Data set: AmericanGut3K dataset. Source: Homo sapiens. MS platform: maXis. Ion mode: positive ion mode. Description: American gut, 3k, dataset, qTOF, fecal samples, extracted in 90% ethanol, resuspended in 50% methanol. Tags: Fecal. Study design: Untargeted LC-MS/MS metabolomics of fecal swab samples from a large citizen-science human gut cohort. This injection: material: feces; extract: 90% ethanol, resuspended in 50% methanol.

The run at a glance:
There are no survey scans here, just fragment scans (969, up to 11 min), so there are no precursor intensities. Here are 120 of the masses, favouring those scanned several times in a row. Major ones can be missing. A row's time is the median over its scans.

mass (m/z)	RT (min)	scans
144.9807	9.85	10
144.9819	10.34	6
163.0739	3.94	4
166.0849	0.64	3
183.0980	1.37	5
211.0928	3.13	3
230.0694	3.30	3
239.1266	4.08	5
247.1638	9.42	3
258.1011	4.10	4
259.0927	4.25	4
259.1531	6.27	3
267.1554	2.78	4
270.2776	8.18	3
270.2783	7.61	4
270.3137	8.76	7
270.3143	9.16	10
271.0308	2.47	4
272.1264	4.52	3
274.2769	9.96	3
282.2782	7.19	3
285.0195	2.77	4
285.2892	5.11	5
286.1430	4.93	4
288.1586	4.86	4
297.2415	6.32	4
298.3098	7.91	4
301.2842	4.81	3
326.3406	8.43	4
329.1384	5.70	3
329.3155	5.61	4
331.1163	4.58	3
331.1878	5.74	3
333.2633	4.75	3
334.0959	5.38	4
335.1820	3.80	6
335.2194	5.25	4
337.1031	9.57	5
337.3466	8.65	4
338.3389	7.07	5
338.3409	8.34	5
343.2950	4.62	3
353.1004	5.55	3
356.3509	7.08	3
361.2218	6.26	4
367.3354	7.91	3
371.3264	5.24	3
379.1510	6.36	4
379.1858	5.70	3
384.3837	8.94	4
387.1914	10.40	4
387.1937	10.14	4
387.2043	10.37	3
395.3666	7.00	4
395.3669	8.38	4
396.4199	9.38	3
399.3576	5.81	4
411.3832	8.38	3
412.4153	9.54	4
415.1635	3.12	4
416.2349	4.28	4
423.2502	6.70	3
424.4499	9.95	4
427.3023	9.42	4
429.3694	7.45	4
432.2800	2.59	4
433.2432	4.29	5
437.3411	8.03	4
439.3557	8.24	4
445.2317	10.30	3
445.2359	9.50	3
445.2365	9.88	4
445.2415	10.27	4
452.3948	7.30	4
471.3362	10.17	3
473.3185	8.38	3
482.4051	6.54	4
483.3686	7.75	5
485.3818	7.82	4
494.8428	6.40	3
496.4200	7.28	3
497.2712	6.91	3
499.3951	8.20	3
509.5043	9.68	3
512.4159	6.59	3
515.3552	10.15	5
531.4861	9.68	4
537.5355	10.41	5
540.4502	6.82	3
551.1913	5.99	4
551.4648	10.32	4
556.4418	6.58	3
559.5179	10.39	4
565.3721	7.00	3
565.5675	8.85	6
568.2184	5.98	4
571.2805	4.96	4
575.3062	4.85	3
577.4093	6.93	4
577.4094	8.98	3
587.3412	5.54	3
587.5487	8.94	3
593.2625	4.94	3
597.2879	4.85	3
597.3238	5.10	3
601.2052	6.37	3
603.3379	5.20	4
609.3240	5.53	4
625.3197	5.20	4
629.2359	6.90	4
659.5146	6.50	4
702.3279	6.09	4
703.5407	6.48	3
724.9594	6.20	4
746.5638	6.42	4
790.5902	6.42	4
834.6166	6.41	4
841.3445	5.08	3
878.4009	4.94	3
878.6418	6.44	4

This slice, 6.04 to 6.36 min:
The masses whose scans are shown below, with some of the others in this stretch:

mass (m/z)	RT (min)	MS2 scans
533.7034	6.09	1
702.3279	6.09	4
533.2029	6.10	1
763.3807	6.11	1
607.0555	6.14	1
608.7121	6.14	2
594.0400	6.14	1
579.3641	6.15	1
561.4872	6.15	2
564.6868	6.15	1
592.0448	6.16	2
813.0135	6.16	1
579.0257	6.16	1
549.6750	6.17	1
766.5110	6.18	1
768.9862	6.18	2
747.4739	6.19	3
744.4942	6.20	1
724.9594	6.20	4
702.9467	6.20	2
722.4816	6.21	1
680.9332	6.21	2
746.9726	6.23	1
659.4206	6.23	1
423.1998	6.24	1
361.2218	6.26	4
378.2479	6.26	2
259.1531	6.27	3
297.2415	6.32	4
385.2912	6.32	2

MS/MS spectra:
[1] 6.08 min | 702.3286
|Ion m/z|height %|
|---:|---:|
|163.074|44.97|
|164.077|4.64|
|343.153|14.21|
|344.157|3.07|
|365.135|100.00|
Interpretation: Best ion formula, uncertain: C40H48NO10+. Another ion of the same compound would help confirm this.
Peak assignments: m/z 163.074 C10H11O2+ | m/z 343.153 C20H23O5+ | m/z 365.135 C22H21O5+

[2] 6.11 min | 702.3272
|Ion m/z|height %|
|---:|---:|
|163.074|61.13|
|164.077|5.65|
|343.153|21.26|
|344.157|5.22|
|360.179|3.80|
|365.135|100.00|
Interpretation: [2M+NH4]+ of C20H22O5; a weak lead is Di(propylene glycol) dibenzoate, CC(COCC(C)OC(=O)c1ccccc1)OC(=O)c1ccccc1 or something close to it. Another ion of the same compound would help confirm this.
Peak assignments: m/z 163.074 C10H11O2+ | m/z 343.153 C20H23O5+ | m/z 365.135 C22H21O5+

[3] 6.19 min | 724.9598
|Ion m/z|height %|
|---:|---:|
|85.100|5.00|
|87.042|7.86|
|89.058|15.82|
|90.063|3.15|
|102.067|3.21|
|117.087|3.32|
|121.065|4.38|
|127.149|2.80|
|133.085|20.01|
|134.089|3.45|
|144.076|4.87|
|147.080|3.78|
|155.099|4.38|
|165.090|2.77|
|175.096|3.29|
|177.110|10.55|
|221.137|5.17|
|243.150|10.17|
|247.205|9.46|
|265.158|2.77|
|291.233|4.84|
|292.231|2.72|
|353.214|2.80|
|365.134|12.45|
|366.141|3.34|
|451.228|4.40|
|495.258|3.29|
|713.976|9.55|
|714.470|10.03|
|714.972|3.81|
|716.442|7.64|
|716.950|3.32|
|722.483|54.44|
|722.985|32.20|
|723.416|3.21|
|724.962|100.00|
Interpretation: By mass alone: 144.076 C5H10N3O2+, 85.100 C6H13+. No confident formula. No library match.

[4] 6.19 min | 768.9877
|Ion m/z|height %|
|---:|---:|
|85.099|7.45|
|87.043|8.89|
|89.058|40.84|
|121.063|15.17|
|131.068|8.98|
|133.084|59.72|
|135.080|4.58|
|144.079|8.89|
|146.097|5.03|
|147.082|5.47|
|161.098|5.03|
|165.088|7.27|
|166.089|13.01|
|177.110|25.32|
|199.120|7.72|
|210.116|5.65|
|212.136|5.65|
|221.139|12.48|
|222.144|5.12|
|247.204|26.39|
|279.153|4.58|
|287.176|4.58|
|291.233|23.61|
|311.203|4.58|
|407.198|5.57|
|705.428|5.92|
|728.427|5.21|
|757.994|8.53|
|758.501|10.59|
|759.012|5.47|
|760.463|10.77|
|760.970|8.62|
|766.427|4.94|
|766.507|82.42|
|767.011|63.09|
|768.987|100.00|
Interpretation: By mass alone: 146.097 C10H12N+, 135.080 C9H11O+. No confident formula. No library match.

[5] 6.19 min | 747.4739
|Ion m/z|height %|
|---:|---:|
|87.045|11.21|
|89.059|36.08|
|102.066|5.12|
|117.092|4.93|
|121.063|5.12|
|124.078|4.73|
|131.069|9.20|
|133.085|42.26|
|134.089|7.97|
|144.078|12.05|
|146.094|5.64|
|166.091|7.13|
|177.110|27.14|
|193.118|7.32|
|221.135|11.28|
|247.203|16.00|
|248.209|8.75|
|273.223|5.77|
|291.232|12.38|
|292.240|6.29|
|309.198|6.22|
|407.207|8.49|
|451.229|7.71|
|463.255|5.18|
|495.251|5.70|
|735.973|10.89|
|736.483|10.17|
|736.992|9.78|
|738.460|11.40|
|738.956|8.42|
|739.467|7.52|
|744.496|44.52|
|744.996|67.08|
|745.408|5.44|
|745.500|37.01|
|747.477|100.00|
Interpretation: By mass alone: 117.092 C6H13O2+, 89.059 C4H9O2+, 87.045 C4H7O2+. Commonly read as 89.059 (polyethylene glycol unit), though other structures fit. No confident formula. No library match.

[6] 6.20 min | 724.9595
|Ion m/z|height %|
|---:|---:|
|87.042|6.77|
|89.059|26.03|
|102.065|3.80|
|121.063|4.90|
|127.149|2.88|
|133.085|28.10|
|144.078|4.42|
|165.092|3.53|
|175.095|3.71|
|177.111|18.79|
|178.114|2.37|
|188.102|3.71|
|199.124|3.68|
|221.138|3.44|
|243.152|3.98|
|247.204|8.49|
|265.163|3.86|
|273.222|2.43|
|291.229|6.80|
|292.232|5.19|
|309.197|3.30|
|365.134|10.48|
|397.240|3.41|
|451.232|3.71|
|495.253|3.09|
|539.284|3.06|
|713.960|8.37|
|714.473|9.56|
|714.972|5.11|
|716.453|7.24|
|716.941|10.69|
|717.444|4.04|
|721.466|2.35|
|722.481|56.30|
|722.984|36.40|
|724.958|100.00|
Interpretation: By mass alone: 165.092 C10H13O2+, 127.149 C9H19+, 102.065 C3H8N3O+, 89.059 C4H9O2+. Commonly read as 89.059 (polyethylene glycol unit), though other structures fit. No confident formula. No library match.

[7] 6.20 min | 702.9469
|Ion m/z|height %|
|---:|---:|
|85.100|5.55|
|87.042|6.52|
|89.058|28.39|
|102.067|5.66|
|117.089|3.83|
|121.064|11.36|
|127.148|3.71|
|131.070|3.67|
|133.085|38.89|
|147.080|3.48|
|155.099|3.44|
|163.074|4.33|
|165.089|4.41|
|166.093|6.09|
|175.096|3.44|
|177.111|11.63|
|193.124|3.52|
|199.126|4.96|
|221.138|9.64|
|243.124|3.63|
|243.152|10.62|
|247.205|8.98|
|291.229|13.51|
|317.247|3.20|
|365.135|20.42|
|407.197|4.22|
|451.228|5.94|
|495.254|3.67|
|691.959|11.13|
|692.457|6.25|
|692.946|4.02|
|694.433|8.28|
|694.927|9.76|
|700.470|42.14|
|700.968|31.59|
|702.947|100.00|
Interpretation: By mass alone: 127.148 C9H19+, 85.100 C6H13+. No confident formula. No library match.

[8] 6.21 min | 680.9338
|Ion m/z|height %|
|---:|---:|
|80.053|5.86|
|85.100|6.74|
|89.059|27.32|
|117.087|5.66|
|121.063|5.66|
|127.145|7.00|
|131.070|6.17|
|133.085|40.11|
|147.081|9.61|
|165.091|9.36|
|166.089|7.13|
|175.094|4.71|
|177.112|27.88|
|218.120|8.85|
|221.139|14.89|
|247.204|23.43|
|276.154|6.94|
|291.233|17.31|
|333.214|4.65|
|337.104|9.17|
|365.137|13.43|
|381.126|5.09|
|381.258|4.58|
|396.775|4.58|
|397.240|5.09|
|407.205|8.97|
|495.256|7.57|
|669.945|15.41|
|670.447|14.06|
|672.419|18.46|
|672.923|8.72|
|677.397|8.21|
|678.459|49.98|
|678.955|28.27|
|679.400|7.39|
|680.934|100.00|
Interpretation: By mass alone: 131.070 C6H11O3+, 89.059 C4H9O2+, 85.100 C6H13+. Commonly read as 89.059 (polyethylene glycol unit), though other structures fit. No confident formula. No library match.

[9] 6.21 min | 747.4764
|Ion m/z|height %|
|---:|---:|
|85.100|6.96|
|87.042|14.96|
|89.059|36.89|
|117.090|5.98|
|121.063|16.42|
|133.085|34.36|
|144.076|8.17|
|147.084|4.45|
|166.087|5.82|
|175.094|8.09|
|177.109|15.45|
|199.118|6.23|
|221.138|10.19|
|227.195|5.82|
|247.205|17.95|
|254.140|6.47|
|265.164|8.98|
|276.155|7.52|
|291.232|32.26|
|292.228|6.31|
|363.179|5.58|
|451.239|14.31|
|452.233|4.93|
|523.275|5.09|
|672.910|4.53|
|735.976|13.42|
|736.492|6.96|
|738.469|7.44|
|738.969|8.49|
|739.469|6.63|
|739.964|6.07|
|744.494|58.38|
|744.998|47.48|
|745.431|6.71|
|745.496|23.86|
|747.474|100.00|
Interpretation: By mass alone: 166.087 C9H12NO2+, 89.059 C4H9O2+. Commonly read as 89.059 (polyethylene glycol unit), though other structures fit. No confident formula. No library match.

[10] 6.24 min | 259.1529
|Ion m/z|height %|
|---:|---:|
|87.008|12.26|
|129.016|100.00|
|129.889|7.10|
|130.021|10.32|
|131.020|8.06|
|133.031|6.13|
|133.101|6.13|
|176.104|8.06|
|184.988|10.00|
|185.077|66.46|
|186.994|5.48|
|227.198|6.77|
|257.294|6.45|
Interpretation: By mass alone: 133.101 C10H13+, 87.008 C3H3O3+. No confident formula. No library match.

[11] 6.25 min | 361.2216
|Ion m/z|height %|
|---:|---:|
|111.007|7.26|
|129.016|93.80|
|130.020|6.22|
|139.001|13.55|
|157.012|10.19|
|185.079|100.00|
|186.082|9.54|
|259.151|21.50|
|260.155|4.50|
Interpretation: The ion is C18H33O7+. This scan alone may not settle the call.

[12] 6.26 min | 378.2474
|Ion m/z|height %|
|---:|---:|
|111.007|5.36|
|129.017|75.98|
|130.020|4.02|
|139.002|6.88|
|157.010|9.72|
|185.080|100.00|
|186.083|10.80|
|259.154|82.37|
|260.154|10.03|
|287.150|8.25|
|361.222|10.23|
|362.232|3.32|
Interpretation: Best ion formula, uncertain: C18H36NO7+. Another ion of the same compound would help confirm this.
Peak assignments: m/z 111.007 C5H3O3+ | m/z 185.080 C9H13O4+ | m/z 259.154 C13H23O5+ loss of C5H13NO2 | m/z 361.222 C18H33O7+ loss of NH3

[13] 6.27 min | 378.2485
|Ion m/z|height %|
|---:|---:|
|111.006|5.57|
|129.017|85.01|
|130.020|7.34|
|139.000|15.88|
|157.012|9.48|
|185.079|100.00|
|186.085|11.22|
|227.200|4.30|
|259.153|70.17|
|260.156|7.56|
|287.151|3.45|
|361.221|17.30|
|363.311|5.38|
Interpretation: The ion is C18H36NO7+. Another ion of the same compound would help confirm this.

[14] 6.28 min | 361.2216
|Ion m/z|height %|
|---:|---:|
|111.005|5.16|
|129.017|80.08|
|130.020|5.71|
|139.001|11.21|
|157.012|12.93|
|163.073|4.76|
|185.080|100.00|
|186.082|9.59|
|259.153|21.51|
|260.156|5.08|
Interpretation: C18H32O7, seen as [M+H]+. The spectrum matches Tributyl citrate, CCCCOC(=O)CC(O)(CC(=O)OCCCC)C(=O)OCCCC (MSI level 2).
Peak assignments: m/z 129.017 C5H5O4+ | m/z 185.080 C9H13O4+ loss of C9H20O3 | m/z 259.153 C13H23O5+ loss of C5H10O2

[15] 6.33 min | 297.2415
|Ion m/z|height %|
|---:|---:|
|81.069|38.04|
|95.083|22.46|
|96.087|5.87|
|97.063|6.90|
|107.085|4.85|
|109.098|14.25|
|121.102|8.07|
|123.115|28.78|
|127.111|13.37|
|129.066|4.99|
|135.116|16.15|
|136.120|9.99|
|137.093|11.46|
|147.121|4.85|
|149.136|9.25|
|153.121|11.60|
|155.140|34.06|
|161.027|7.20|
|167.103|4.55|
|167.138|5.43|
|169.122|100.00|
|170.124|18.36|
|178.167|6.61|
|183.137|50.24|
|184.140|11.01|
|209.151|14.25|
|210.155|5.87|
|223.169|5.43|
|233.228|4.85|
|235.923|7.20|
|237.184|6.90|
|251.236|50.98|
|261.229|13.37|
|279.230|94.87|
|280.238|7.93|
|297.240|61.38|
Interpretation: C18H33O3+; most likely C18H32O3 as [M+H]+. No structure assigned. This scan alone may not settle the call.
Peak assignments: m/z 81.069 C6H9+ | m/z 107.085 C8H11+ loss of C10H22O3 | m/z 127.111 C8H15O+ loss of C10H18O2 | m/z 135.116 C10H15+ loss of C8H18O3 | m/z 169.122 C10H17O2+ loss of C8H16O | m/z 183.137 C11H19O2+ loss of C7H14O | m/z 223.169 C14H23O2+ loss of C4H10O | m/z 237.184 C15H25O2+ loss of C3H8O | m/z 251.236 C17H31O+ loss of CH2O2 | m/z 279.230 C18H31O2+ loss of H2O | m/z 297.240 precursor

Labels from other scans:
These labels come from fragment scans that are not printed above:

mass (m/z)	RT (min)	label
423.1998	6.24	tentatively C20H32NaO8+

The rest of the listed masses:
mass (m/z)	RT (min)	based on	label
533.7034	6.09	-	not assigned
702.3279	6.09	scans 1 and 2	tentatively Di(propylene glycol) dibenzoate or an isomer, C20H22O5 [2M+NH4]+, usually a lab contaminant
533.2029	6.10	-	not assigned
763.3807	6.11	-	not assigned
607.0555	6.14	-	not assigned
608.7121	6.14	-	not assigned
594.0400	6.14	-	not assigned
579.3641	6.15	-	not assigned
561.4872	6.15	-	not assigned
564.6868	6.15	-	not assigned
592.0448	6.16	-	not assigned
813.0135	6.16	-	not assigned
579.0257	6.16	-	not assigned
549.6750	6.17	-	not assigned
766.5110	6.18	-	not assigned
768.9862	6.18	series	likely an ethoxylated polymer, one of a series with steps of C2H4O
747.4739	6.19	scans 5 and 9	not assigned
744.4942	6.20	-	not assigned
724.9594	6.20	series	likely an ethoxylated polymer, one of a series with steps of C2H4O
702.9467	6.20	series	likely an ethoxylated polymer, one of a series with steps of C2H4O
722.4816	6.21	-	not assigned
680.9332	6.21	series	likely an ethoxylated polymer, one of a series with steps of C2H4O
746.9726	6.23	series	likely an ethoxylated polymer, one of a series with steps of C2H4O
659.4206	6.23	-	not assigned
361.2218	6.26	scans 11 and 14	putatively Tributyl citrate, C18H32O7 [M+H]+, usually a lab contaminant
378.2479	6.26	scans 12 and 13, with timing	probably [M+NH4]+ of the molecule that gives 361.2218 (putatively Tributyl citrate), usually a lab contaminant
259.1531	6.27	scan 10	not assigned
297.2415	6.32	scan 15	probably C18H32O3 [M+H]+
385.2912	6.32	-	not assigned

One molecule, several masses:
- At 6.26 min, 2 masses probably come from one molecule, putatively Tributyl citrate (C18H32O7), usually a lab contaminant: 361.2218 [M+H]+ and 378.2479 [M+NH4]+.